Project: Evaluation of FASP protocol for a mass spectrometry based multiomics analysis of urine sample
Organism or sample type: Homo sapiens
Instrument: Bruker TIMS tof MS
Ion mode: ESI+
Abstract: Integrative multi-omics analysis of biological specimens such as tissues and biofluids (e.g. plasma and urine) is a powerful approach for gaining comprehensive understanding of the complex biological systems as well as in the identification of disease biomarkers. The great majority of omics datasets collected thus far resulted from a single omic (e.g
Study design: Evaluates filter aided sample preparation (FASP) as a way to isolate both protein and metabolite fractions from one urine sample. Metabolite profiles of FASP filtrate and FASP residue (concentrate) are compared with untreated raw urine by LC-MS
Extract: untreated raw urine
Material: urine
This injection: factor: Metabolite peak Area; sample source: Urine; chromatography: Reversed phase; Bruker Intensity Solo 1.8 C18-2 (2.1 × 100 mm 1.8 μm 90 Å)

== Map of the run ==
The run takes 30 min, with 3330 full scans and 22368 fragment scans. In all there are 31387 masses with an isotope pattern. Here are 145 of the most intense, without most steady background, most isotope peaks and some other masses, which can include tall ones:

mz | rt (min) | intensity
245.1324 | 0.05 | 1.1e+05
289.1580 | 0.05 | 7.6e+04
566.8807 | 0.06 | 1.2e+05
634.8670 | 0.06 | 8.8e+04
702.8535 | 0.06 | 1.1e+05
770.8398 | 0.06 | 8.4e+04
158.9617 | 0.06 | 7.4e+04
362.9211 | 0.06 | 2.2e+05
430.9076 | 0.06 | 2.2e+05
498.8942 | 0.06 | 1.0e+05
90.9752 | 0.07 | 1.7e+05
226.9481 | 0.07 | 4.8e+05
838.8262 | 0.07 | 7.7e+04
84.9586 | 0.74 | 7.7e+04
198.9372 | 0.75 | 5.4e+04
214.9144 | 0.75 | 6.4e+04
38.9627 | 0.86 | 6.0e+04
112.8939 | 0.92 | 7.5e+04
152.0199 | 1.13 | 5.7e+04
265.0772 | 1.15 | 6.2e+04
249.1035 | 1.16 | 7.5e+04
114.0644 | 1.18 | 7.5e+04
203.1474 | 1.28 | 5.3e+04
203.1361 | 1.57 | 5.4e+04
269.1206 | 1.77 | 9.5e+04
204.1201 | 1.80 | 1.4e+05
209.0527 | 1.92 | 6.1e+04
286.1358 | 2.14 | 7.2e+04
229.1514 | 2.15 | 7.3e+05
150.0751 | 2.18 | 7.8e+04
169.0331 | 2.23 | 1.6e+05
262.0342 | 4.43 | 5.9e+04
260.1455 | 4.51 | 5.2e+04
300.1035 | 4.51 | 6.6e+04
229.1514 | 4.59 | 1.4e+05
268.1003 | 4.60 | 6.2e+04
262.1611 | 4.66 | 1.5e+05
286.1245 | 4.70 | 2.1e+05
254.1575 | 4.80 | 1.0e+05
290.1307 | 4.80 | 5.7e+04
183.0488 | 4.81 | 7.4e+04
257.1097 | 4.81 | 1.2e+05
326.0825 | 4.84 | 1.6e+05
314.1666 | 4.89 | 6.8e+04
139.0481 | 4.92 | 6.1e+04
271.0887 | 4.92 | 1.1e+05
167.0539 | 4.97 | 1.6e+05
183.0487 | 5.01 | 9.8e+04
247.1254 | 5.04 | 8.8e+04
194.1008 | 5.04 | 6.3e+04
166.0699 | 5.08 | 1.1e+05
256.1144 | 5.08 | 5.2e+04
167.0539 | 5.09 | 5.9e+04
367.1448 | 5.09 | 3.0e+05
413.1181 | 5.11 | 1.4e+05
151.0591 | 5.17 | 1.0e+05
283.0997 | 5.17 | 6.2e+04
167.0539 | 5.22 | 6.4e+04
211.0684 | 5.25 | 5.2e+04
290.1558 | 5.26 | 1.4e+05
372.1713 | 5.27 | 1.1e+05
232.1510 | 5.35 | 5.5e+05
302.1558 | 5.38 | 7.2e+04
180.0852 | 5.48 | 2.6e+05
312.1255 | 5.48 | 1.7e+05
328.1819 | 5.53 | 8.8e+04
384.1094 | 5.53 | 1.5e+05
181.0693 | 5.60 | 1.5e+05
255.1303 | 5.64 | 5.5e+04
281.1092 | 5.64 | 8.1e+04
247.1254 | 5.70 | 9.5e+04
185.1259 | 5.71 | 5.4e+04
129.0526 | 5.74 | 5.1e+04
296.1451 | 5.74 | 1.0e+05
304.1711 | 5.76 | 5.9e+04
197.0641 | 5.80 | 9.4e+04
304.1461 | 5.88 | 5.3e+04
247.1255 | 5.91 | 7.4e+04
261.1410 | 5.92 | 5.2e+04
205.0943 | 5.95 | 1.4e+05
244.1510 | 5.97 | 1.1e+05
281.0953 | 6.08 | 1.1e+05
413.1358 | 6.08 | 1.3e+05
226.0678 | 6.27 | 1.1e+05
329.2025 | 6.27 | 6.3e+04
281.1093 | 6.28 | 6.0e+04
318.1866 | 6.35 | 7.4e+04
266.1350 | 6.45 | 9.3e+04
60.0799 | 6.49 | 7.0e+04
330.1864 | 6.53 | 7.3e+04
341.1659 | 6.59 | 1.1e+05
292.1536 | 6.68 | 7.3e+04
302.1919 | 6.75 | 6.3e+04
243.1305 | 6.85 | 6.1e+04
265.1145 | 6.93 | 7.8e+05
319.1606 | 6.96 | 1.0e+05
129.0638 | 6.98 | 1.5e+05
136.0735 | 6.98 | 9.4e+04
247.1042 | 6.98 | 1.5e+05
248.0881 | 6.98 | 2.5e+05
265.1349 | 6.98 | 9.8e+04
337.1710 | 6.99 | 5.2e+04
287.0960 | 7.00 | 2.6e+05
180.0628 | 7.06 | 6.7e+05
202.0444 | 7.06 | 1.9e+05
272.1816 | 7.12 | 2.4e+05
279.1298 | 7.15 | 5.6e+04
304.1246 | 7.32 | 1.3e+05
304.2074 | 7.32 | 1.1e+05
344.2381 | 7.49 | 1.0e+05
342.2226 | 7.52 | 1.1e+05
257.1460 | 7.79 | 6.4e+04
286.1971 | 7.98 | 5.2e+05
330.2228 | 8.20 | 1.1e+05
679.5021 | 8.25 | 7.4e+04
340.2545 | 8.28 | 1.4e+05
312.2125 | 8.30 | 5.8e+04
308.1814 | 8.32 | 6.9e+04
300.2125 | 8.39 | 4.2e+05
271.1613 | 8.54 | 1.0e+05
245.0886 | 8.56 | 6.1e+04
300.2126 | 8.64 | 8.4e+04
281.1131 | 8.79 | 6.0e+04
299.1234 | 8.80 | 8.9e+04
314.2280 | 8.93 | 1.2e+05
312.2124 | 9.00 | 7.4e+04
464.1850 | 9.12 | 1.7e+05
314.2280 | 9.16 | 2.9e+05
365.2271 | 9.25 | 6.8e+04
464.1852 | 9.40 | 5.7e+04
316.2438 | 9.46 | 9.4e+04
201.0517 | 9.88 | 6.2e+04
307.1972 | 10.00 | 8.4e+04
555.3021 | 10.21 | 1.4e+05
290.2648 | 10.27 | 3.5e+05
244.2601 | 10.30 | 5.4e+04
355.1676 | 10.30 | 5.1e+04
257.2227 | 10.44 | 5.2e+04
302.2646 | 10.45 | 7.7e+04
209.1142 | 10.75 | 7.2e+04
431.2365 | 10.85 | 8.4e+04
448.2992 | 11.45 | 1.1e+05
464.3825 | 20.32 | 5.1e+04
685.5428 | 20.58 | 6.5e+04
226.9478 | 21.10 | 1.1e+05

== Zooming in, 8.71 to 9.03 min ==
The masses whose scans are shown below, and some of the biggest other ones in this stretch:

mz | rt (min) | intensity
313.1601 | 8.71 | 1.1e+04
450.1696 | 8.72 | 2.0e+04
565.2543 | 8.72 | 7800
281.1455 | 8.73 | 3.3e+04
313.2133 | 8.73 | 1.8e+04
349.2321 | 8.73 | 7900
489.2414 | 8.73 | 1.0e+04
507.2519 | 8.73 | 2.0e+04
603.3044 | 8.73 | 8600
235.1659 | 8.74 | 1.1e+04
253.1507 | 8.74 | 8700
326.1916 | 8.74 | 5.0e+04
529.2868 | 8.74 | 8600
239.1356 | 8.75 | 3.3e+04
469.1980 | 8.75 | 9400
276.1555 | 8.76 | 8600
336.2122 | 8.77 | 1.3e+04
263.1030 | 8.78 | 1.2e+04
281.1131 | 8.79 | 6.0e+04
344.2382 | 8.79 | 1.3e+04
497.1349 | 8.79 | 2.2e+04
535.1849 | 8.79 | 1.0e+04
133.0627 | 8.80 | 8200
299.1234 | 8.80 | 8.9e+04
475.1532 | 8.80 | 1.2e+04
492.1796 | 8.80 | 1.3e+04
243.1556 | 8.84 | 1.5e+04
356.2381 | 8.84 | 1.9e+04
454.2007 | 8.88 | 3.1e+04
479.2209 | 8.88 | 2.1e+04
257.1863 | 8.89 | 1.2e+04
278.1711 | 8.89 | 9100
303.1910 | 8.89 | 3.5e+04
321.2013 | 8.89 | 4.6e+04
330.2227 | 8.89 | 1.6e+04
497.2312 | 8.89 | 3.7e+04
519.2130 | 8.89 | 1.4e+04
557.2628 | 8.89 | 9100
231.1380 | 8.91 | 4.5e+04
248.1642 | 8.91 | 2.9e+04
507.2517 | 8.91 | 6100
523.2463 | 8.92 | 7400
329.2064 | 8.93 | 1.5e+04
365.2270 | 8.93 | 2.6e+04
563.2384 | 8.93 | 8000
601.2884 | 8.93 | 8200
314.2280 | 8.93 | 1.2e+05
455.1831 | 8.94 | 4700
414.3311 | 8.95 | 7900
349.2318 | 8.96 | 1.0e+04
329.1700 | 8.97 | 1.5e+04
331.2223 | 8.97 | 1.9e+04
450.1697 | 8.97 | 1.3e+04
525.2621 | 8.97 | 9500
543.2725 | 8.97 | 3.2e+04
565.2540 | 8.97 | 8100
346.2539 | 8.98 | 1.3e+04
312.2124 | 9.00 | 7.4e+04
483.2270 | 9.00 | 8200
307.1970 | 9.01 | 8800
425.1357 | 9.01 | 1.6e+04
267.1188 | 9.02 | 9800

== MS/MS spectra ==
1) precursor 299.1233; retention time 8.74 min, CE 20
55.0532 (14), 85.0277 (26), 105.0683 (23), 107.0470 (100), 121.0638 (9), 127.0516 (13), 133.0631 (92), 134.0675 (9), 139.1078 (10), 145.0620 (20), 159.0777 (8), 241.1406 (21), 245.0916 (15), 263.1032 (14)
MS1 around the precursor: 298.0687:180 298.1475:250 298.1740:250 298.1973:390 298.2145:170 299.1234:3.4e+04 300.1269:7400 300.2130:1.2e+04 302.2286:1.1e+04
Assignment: [M+H]+ of C18H18O4: Enterolactone, O=C1OCC(Cc2cccc(O)c2)C1Cc1cccc(O)c1, or an isomer much like it. (p = 0.90).
Candidates for C18H18O4 [M+H]+, with the chance of each: Enterolactone, O=C1OCC(Cc2cccc(O)c2)C1Cc1cccc(O)c1, p=24%; 4,5-bis[(3-hydroxyphenyl)methyl]oxolan-3-one, O=C1COC(Cc2cccc(O)c2)C1Cc1cccc(O)c1, p=4%; none of these, p=72%
Peak assignments: m/z 55.0532 C4H7+; m/z 85.0277 C4H5O2+; m/z 105.0683 C8H9+; m/z 107.0470 C7H7O+; m/z 121.0638 C8H9O+; m/z 133.0631 C9H9O+; m/z 263.1032 C18H15O2+ (loss of 2 H2O)

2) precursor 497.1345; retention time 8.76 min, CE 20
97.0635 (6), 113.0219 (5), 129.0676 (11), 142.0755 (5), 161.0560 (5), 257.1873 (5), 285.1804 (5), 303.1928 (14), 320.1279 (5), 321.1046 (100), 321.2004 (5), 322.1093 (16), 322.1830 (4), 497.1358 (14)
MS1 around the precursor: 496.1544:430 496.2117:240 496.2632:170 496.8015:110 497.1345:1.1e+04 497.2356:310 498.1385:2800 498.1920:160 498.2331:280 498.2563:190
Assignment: Likely formula C24H26O10 ([M+Na]+, ion C24H26NaO10+). (p = 0.91). Class: Lignan glycosides. Another ion of the same compound would help confirm this.
Peak assignments: m/z 161.0560 C8H10NaO2+; m/z 321.1046 C18H18NaO4+; m/z 497.1358 C24H26NaO10+ precursor

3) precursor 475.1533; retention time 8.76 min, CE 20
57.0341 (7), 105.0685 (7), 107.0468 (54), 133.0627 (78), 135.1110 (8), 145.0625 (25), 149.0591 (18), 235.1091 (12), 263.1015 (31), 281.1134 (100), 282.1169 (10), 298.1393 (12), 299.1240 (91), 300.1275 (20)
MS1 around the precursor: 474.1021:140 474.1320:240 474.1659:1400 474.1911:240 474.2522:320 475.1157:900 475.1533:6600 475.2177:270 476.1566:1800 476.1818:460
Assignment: Appears at about the same time as scan 2, and the two masses fit one molecule, C24H26O10, as [M+Na]+ there and [M+H]+ here. The ion is then C24H27O10+.
Candidates for C24H26O10 [M+H]+, with the chance of each: Enterolactone 3''-glucuronide, O=C1OCC(Cc2cccc(OC3OC(C(=O)O)C(O)C(O)C3O)c2)C1Cc1cccc(O)c1, p=36%; Enterolactone 3'-glucuronide, O=C1OCC(Cc2cccc(O)c2)C1Cc1cccc(OC2OC(C(=O)O)C(O)C(O)C2O)c1, p=32%; none of these, p=32%
Peak assignments: m/z 57.0341 C3H5O+; m/z 105.0685 C8H9+; m/z 107.0468 C7H7O+; m/z 133.0627 C9H9O+; m/z 145.0625 C10H9O+; m/z 149.0591 C9H9O2+; m/z 235.1091 C17H15O+; m/z 281.1134 C18H17O3+; m/z 299.1240 C18H19O4+

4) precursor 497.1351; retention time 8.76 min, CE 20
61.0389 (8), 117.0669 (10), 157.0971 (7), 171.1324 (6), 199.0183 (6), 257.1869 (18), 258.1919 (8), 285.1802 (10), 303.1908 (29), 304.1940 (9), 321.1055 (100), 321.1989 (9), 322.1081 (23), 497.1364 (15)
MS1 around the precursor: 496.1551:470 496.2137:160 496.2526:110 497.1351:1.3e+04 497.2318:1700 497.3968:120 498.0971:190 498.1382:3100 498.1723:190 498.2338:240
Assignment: Likely formula C24H26O10 ([M+Na]+, ion C24H26NaO10+). (p = 0.91). Class: Lignan glycosides. Another ion of the same compound would help confirm this.
Peak assignments: m/z 321.1055 C18H18NaO4+; m/z 497.1364 C24H26NaO10+ precursor

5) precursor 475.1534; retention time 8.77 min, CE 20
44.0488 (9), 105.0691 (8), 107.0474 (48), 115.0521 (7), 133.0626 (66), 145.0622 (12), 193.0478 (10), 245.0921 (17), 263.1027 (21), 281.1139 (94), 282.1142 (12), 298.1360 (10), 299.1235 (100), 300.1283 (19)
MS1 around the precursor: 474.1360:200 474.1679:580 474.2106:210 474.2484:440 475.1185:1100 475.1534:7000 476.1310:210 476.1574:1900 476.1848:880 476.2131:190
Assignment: Appears at about the same time as scan 2, and together they fit one molecule, C24H26O10, as [M+Na]+ there and [M+H]+ here. The ion is then C24H27O10+.
Candidates for C24H26O10 [M+H]+, with the chance of each: Enterolactone 3''-glucuronide, O=C1OCC(Cc2cccc(OC3OC(C(=O)O)C(O)C(O)C3O)c2)C1Cc1cccc(O)c1, p=36%; Enterolactone 3'-glucuronide, O=C1OCC(Cc2cccc(O)c2)C1Cc1cccc(OC2OC(C(=O)O)C(O)C(O)C2O)c1, p=32%; none of these, p=32%
Peak assignments: m/z 105.0691 C8H9+; m/z 107.0474 C7H7O+; m/z 115.0521 C9H7+; m/z 133.0626 C9H9O+; m/z 145.0622 C10H9O+; m/z 193.0478 C10H9O4+; m/z 245.0921 C18H13O+; m/z 263.1027 C18H15O2+; m/z 281.1139 C18H17O3+; m/z 299.1235 C18H19O4+

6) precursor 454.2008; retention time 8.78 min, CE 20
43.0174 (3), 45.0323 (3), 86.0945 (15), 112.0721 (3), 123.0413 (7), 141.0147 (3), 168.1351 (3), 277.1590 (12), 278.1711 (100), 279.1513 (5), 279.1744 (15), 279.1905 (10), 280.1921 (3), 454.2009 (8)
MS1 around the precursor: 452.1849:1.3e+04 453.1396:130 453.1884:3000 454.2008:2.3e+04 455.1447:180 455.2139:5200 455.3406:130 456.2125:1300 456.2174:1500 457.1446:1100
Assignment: Likely formula C22H31NO9 ([M+H]+, ion C22H32NO9+). (p = 0.95). Class: Organooxygen compounds.
Candidates for C22H31NO9 [M+H]+, with the chance of each: O=C(O)C1OC(Oc2cc(CCCCC(=O)N3CCCCC3)ccc2O)C(O)C(O)C1O (in silico), p=10%; O=C(O)C1OC(Oc2ccc(CCCCC(=O)N3CCCCC3)cc2O)C(O)C(O)C1O (in silico), p=7%; none of these, p=83%
Peak assignments: m/z 86.0945 C5H12N+; m/z 277.1590 C20H21O+; m/z 454.2009 C22H32NO9+ precursor

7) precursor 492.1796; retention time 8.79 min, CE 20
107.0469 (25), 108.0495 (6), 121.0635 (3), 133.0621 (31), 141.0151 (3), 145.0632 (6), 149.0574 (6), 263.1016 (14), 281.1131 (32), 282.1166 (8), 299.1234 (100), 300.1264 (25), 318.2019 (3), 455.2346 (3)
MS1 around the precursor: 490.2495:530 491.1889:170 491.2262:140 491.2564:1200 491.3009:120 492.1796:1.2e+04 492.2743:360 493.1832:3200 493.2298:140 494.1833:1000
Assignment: Appears at about the same time as scan 2, and the two masses fit one molecule, C24H26O10, as [M+Na]+ there and [M+NH4]+ here. Tentatively Enterolactone 3''-glucuronide, O=C1OCC(Cc2cccc(OC3OC(C(=O)O)C(O)C(O)C3O)c2)C1Cc1cccc(O)c1 or a related isomer (C24H26O10, [M+NH4]+). (p = 0.51). Class: Lignan glycosides.
Candidates for C24H26O10 [M+NH4]+, with the chance of each: Enterolactone 3''-glucuronide, O=C1OCC(Cc2cccc(OC3OC(C(=O)O)C(O)C(O)C3O)c2)C1Cc1cccc(O)c1, p=26%; Enterolactone 3'-glucuronide, O=C1OCC(Cc2cccc(O)c2)C1Cc1cccc(OC2OC(C(=O)O)C(O)C(O)C2O)c1, p=24%; none of these, p=50%
Peak assignments: m/z 107.0469 C7H7O+; m/z 145.0632 C10H9O+; m/z 149.0574 C9H9O2+; m/z 281.1131 C18H17O3+; m/z 299.1234 C18H19O4+

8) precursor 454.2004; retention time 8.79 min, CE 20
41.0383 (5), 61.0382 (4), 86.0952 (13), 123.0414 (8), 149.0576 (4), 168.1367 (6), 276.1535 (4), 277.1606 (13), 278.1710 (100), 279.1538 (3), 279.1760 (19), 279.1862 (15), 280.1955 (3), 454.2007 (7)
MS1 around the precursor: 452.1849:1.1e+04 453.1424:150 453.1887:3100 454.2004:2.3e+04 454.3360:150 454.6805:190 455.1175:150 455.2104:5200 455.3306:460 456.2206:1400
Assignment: Likely formula C22H31NO9 ([M+H]+, ion C22H32NO9+). (p = 0.94). Class: Organooxygen compounds.
Candidates for C22H31NO9 [M+H]+, with the chance of each: O=C(O)C1OC(Oc2cc(CCCCC(=O)N3CCCCC3)ccc2O)C(O)C(O)C1O (in silico), p=10%; O=C(O)C1OC(Oc2ccc(CCCCC(=O)N3CCCCC3)cc2O)C(O)C(O)C1O (in silico), p=7%; none of these, p=83%
Peak assignments: m/z 41.0383 C3H5+; m/z 86.0952 C5H12N+; m/z 168.1367 C10H18NO+; m/z 277.1606 C13H25O6+; m/z 454.2007 C22H32NO9+ precursor

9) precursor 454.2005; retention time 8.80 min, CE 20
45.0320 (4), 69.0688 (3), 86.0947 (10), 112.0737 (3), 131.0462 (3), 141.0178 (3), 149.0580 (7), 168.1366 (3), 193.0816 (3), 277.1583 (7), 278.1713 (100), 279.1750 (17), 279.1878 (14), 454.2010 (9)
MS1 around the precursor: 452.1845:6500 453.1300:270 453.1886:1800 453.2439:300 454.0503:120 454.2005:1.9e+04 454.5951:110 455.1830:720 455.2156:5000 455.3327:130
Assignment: Likely formula C22H31NO9 ([M+H]+, ion C22H32NO9+). (p = 0.95). Class: Organooxygen compounds.
Candidates for C22H31NO9 [M+H]+, with the chance of each: O=C(O)C1OC(Oc2cc(CCCCC(=O)N3CCCCC3)ccc2O)C(O)C(O)C1O (in silico), p=10%; O=C(O)C1OC(Oc2ccc(CCCCC(=O)N3CCCCC3)cc2O)C(O)C(O)C1O (in silico), p=7%; none of these, p=83%
Peak assignments: m/z 86.0947 C5H12N+; m/z 149.0580 C9H9O2+; m/z 277.1583 C20H21O+; m/z 454.2010 C22H32NO9+ precursor

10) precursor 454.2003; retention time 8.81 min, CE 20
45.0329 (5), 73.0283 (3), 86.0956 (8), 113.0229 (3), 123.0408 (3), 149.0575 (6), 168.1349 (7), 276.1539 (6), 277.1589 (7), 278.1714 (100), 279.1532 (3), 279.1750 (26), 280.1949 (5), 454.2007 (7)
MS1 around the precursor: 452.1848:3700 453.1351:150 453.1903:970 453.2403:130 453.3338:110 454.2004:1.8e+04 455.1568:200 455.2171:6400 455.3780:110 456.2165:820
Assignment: The ion is C22H32NO9+. (p = 0.97). Class: Organooxygen compounds.
Peak assignments: m/z 45.0329 C2H5O+; m/z 86.0956 C5H12N+; m/z 149.0575 C9H9O2+; m/z 277.1589 C20H21O+; m/z 454.2007 C22H32NO9+ precursor

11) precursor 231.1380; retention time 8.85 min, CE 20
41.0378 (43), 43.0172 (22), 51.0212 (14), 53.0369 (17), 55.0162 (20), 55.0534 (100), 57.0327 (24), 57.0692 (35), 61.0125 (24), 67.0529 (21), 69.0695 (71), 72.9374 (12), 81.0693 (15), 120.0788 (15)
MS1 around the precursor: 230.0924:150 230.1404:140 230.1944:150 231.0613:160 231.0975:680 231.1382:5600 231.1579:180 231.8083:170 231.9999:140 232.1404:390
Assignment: The ion is C12H23O2S+. (p = 0.95).
Peak assignments: m/z 41.0378 C3H5+; m/z 43.0172 C2H3O+; m/z 51.0212 C4H3+; m/z 53.0369 C4H5+; m/z 55.0162 C3H3O+; m/z 55.0534 C4H7+; m/z 57.0327 C3H5O+; m/z 57.0692 C4H9+; m/z 67.0529 C5H7+; m/z 69.0695 C5H9+; m/z 81.0693 C6H9+

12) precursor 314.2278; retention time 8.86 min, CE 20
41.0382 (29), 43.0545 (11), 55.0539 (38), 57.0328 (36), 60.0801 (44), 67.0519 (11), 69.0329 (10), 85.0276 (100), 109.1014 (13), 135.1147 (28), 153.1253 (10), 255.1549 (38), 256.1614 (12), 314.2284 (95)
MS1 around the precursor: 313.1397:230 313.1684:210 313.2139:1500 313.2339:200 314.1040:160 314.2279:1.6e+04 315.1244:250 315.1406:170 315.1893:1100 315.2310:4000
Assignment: The ion is C17H32NO4+. (p = 0.97). Class: Fatty Acyls.
Peak assignments: m/z 41.0382 C3H5+; m/z 43.0545 C3H7+; m/z 55.0539 C4H7+; m/z 57.0328 C3H5O+; m/z 60.0801 C3H10N+; m/z 69.0329 C4H5O+; m/z 85.0276 C4H5O2+; m/z 109.1014 C8H13+; m/z 135.1147 C10H15+; m/z 153.1253 C10H17O+; m/z 255.1549 C14H23O4+ (loss of C3H9N); m/z 314.2284 C17H32NO4+ precursor

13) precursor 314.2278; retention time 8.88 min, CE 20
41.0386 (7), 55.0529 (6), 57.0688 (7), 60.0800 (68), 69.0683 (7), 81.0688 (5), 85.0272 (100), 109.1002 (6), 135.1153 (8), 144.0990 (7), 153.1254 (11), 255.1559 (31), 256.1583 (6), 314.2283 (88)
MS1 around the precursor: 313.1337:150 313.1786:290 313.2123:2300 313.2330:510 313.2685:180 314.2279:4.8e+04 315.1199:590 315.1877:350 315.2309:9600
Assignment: The ion is C17H32NO4+. (p = 0.97). Class: Fatty Acyls.
Peak assignments: m/z 41.0386 C3H5+; m/z 55.0529 C4H7+; m/z 57.0688 C4H9+; m/z 60.0800 C3H10N+; m/z 69.0683 C5H9+; m/z 81.0688 C6H9+; m/z 85.0272 C4H5O2+; m/z 109.1002 C8H13+; m/z 135.1153 C10H15+; m/z 153.1254 C10H17O+; m/z 255.1559 C14H23O4+ (loss of C3H9N); m/z 314.2283 C17H32NO4+ precursor

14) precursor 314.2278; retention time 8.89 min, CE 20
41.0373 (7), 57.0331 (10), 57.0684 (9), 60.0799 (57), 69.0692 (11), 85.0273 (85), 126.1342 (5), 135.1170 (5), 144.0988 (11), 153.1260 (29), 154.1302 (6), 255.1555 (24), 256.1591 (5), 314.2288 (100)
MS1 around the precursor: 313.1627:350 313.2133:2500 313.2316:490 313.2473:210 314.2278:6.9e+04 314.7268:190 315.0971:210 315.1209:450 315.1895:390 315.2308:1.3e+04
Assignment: The ion is C17H32NO4+. (p = 0.97). Class: Fatty Acyls.
Peak assignments: m/z 41.0373 C3H5+; m/z 57.0331 C3H5O+; m/z 57.0684 C4H9+; m/z 60.0799 C3H10N+; m/z 69.0692 C5H9+; m/z 85.0273 C4H5O2+; m/z 135.1170 C10H15+; m/z 153.1260 C10H17O+; m/z 255.1555 C14H23O4+ (loss of C3H9N); m/z 314.2288 C17H32NO4+ precursor

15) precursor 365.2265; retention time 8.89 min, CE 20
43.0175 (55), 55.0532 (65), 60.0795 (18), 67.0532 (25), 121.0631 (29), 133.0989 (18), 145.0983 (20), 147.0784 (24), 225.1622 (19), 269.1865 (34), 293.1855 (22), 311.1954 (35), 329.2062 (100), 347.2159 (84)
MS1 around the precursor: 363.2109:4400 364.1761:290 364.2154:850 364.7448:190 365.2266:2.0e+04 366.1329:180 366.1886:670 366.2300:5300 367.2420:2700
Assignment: The ion is C21H33O5+. Another ion of the same compound would help confirm this. (p = 0.95).
Peak assignments: m/z 43.0175 C2H3O+; m/z 55.0532 C4H7+; m/z 67.0532 C5H7+; m/z 121.0631 C8H9O+; m/z 133.0989 C10H13+; m/z 147.0784 C10H11O+; m/z 269.1865 C19H25O+; m/z 293.1855 C21H25O+; m/z 311.1954 C21H27O2+ (loss of 3 H2O); m/z 329.2062 C21H29O3+ (loss of 2 H2O); m/z 347.2159 C21H31O4+ (loss of H2O)

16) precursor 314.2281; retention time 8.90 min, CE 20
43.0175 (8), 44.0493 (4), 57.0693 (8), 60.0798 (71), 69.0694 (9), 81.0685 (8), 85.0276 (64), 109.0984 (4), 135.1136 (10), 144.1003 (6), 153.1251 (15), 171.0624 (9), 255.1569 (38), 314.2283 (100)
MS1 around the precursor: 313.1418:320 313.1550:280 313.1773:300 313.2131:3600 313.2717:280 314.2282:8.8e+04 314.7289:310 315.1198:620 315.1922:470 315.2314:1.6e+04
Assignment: The ion is C17H32NO4+. (p = 0.97). Class: Fatty Acyls.
Peak assignments: m/z 43.0175 C2H3O+; m/z 44.0493 C2H6N+; m/z 57.0693 C4H9+; m/z 60.0798 C3H10N+; m/z 69.0694 C5H9+; m/z 81.0685 C6H9+; m/z 85.0276 C4H5O2+; m/z 144.1003 C7H14NO2+; m/z 153.1251 C10H17O+; m/z 171.0624 C8H11O4+; m/z 255.1569 C14H23O4+ (loss of C3H9N); m/z 314.2283 C17H32NO4+ precursor

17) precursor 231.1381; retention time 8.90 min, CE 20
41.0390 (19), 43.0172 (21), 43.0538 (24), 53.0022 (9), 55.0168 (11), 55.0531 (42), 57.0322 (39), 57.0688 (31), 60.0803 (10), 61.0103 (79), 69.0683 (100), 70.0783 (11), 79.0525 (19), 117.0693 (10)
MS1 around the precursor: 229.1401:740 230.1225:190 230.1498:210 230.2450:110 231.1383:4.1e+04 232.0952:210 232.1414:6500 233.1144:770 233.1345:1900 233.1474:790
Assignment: The ion is C12H23O2S+. (p = 0.95).
Peak assignments: m/z 41.0390 C3H5+; m/z 43.0172 C2H3O+; m/z 43.0538 C3H7+; m/z 53.0022 C3HO+; m/z 55.0168 C3H3O+; m/z 55.0531 C4H7+; m/z 57.0322 C3H5O+; m/z 57.0688 C4H9+; m/z 61.0103 C2H5S+; m/z 69.0683 C5H9+; m/z 79.0525 C6H7+; m/z 117.0693 C9H9+

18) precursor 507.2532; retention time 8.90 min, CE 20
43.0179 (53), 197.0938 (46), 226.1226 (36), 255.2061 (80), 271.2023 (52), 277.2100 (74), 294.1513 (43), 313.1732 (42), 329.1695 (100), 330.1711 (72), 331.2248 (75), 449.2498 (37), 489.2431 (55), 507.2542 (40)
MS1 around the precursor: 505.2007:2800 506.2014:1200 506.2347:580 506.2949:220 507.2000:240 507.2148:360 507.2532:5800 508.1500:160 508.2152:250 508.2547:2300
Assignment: Best ion formula, uncertain: C27H39O9+. Another ion of the same compound would help confirm this. (p = 0.51).
Peak assignments: m/z 43.0179 C2H3O+; m/z 197.0938 C14H13O+; m/z 271.2023 C19H27O+; m/z 329.1695 C20H25O4+; m/z 331.2248 C21H31O3+; m/z 449.2498 C25H37O7+ (loss of C2H2O2); m/z 489.2431 C27H37O8+ (loss of H2O); m/z 507.2542 C27H39O9+ precursor

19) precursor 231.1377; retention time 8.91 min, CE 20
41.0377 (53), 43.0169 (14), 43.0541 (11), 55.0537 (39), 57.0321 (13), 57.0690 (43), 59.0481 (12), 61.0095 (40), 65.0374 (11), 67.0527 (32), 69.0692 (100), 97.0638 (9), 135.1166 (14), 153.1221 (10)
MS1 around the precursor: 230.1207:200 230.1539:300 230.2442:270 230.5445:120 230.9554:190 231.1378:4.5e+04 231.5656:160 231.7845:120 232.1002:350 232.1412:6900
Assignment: The ion is C12H23O2S+. (p = 0.95).
Peak assignments: m/z 41.0377 C3H5+; m/z 43.0169 C2H3O+; m/z 43.0541 C3H7+; m/z 55.0537 C4H7+; m/z 57.0321 C3H5O+; m/z 57.0690 C4H9+; m/z 59.0481 C3H7O+; m/z 61.0095 C2H5S+; m/z 65.0374 C5H5+; m/z 67.0527 C5H7+; m/z 69.0692 C5H9+; m/z 97.0638 C6H9O+; m/z 135.1166 C10H15+

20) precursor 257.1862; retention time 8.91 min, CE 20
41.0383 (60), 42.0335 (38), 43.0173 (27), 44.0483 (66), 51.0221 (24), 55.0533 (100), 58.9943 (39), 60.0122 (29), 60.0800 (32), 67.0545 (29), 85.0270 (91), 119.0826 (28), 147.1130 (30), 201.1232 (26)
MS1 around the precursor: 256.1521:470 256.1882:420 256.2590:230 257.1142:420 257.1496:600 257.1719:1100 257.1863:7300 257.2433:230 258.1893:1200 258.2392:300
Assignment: The ion is C18H25O+. This scan alone may not settle the call. Some main peaks are unassigned, so the spectrum may be mixed.

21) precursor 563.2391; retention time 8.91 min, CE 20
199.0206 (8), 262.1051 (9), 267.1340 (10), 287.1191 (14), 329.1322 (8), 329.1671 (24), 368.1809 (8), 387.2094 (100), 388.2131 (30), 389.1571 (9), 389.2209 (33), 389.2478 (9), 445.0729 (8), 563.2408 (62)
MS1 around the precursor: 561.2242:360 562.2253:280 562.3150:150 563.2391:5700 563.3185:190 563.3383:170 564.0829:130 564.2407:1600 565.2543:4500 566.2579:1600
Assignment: Best ion formula, uncertain: C27H40NaO11+. This scan alone may not settle the call. (p = 0.78).
Peak assignments: m/z 329.1322 C17H22NaO5+; m/z 329.1671 C18H26NaO4+; m/z 387.2094 C21H32NaO5+; m/z 563.2408 C27H40NaO11+ precursor

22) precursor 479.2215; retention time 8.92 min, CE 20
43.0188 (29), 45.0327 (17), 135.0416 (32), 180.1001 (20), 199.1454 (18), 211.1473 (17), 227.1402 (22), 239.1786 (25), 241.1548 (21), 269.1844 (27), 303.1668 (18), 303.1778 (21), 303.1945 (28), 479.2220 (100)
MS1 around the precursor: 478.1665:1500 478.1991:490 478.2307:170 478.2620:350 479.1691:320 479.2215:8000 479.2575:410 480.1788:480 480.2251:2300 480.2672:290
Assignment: Best ion formula, uncertain: C25H35O9+. This scan alone may not settle the call. (p = 0.80).
Peak assignments: m/z 43.0188 C2H3O+; m/z 45.0327 C2H5O+; m/z 135.0416 C8H7O2+; m/z 199.1454 C15H19+; m/z 211.1473 C16H19+; m/z 227.1402 C16H19O+; m/z 239.1786 C18H23+; m/z 241.1548 C17H21O+; m/z 303.1778 C15H27O6+; m/z 303.1945 C19H27O3+; m/z 479.2220 C25H35O9+ precursor

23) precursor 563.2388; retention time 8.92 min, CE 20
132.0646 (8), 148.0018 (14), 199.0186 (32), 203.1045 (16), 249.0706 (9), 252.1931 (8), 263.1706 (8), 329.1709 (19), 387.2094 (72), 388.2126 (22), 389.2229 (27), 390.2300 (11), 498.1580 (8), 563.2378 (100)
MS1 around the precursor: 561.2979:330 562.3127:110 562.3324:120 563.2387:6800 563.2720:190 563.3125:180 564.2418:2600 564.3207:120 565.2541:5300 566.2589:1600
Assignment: Best ion formula, uncertain: C27H40NaO11+. This scan alone may not settle the call. (p = 0.80).
Peak assignments: m/z 387.2094 C21H32NaO5+; m/z 563.2378 C27H40NaO11+ precursor

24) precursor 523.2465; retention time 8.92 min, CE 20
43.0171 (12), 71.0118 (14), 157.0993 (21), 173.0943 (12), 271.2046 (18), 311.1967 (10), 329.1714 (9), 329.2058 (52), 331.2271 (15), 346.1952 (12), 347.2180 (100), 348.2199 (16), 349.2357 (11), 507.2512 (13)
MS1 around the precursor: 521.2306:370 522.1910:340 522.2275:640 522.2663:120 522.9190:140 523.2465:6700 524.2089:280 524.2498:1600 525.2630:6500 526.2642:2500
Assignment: Best ion formula, uncertain: C27H39O10+. This scan alone may not settle the call. (p = 0.72).
Peak assignments: m/z 43.0171 C2H3O+; m/z 71.0118 C3H3O2+; m/z 157.0993 C12H13+; m/z 173.0943 C12H13O+; m/z 271.2046 C19H27O+; m/z 311.1967 C21H27O2+; m/z 329.1714 C20H25O4+; m/z 329.2058 C21H29O3+; m/z 331.2271 C21H31O3+; m/z 347.2180 C21H31O4+; m/z 349.2357 C21H33O4+

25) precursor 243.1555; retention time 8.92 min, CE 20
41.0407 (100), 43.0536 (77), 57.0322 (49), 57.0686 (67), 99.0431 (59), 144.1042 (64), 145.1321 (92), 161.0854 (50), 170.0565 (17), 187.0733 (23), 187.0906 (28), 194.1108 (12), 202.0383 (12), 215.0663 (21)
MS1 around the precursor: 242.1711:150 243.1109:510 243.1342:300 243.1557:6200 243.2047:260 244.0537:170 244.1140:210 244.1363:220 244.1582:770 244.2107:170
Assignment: Best ion formula, uncertain: C13H23O4+. This scan alone may not settle the call.

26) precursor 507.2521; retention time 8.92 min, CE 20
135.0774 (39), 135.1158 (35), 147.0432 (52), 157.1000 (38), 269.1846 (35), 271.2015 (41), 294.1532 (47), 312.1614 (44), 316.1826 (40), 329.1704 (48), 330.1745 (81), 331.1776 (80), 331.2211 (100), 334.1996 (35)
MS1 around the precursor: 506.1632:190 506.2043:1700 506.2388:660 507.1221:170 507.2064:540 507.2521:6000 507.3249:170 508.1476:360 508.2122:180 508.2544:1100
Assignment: Losses from the precursor: C6H8O6 to 331.2211.

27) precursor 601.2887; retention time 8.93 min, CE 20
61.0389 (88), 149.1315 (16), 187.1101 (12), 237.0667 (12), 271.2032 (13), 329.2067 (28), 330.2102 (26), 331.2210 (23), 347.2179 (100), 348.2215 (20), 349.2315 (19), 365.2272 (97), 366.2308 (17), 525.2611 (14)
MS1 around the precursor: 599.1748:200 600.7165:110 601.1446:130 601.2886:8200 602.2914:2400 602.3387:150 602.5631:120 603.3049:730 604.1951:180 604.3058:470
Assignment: No annotation.

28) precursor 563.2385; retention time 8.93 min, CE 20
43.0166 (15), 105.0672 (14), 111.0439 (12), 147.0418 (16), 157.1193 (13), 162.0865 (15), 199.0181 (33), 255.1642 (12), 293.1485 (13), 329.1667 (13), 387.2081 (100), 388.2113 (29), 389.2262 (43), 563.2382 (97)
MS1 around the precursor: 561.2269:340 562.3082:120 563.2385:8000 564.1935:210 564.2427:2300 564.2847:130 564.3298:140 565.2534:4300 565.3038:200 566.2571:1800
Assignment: Best ion formula, uncertain: C27H40NaO11+. This scan alone may not settle the call. (p = 0.78).
Peak assignments: m/z 43.0166 C2H3O+; m/z 111.0439 C6H7O2+; m/z 293.1485 C18H22NaO2+; m/z 387.2081 C21H32NaO5+; m/z 563.2382 C27H40NaO11+ precursor

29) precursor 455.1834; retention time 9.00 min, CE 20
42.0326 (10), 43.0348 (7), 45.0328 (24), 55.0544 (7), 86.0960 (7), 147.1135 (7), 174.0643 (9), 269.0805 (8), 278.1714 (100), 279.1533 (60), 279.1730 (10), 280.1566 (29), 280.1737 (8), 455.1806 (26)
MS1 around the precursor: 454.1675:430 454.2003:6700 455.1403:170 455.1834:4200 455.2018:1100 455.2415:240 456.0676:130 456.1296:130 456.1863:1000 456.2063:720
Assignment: Losses from the precursor: C6H8O6 to 279.1533. Fragments with one fitting formula: 86.0960 C5H12N+, 55.0544 C4H7+, 45.0328 C2H5O+, 42.0326 C2H4N+.

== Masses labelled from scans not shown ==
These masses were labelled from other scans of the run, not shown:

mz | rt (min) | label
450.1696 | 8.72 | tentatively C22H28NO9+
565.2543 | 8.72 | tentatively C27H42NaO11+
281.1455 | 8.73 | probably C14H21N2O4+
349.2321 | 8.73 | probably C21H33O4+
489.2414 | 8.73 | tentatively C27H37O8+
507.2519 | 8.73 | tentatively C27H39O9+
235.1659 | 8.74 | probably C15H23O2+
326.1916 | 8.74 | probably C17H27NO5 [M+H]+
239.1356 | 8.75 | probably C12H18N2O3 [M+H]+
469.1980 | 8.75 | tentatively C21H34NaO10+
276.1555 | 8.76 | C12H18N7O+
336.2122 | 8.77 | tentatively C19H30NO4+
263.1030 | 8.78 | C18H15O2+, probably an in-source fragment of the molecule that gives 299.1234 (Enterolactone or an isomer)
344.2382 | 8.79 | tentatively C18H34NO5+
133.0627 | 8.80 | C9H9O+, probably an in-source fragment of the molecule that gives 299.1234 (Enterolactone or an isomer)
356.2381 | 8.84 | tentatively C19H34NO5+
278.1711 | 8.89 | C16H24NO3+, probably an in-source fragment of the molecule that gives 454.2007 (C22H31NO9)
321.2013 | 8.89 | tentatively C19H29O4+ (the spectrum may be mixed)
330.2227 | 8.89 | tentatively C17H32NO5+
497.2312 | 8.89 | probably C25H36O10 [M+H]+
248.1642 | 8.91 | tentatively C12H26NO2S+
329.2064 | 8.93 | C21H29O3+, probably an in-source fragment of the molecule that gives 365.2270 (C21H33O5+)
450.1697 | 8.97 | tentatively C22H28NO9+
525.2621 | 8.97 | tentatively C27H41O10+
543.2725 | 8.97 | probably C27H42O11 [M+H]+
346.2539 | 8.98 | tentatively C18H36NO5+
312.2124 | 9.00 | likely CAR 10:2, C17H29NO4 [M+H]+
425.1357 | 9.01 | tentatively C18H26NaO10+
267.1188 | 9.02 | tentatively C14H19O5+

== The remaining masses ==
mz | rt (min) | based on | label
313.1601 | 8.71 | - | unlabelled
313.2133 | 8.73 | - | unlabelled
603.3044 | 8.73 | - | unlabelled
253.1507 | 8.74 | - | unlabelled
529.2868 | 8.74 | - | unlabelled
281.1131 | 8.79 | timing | probably [M+H-H2O]+ of the molecule that gives 299.1234 (Enterolactone or an isomer)
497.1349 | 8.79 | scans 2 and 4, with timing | probably [M+Na]+ of the molecule that gives 492.1796 (tentatively Enterolactone 3''-glucuronide or an isomer)
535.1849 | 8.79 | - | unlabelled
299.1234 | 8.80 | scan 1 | Enterolactone or an isomer, C18H18O4 [M+H]+
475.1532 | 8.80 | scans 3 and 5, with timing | probably [M+H]+ of the molecule that gives 492.1796 (tentatively Enterolactone 3''-glucuronide or an isomer)
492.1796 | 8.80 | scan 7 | tentatively Enterolactone 3''-glucuronide or an isomer, C24H26O10 [M+NH4]+
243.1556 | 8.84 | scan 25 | tentatively C13H23O4+
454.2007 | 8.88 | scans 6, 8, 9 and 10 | probably C22H31NO9 [M+H]+
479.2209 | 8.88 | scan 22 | tentatively C25H35O9+
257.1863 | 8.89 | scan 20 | probably C18H25O+ (the spectrum may be mixed)
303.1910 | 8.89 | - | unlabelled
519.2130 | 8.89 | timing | probably [M+Na]+ of the molecule that gives 497.2312 (C25H36O10)
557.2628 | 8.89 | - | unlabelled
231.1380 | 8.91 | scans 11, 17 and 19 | C12H23O2S+
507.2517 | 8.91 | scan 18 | tentatively C27H39O9+
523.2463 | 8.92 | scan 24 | tentatively C27H39O10+
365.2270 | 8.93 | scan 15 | probably C21H33O5+
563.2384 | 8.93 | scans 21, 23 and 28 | tentatively C27H40NaO11+
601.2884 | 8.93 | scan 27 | unlabelled
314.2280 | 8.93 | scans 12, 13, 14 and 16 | C17H32NO4+
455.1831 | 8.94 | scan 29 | unlabelled
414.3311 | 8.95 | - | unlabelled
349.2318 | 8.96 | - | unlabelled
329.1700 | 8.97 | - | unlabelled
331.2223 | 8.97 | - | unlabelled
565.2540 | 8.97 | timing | probably [M+Na]+ of the molecule that gives 543.2725 (C27H42O11)
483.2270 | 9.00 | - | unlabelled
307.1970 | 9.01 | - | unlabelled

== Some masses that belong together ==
- At 8.80 min, 4 masses probably come from one molecule, Enterolactone or an isomer (C18H18O4): 299.1234 [M+H]+, 281.1131 [M+H-H2O]+, 133.0627 fragment and 263.1030 fragment.
- At 8.80 min, 3 masses probably come from one molecule, tentatively Enterolactone 3''-glucuronide or an isomer (C24H26O10): 492.1796 [M+NH4]+, 475.1532 [M+H]+ and 497.1349 [M+Na]+.
- At 8.88 min, 2 masses probably come from one molecule, C22H31NO9: 454.2007 [M+H]+ and 278.1711 fragment.
- At 8.89 min, 2 masses probably come from one molecule, C25H36O10: 497.2312 [M+H]+ and 519.2130 [M+Na]+.
- At 8.97 min, 2 masses probably come from one molecule, C27H42O11: 543.2725 [M+H]+ and 565.2540 [M+Na]+.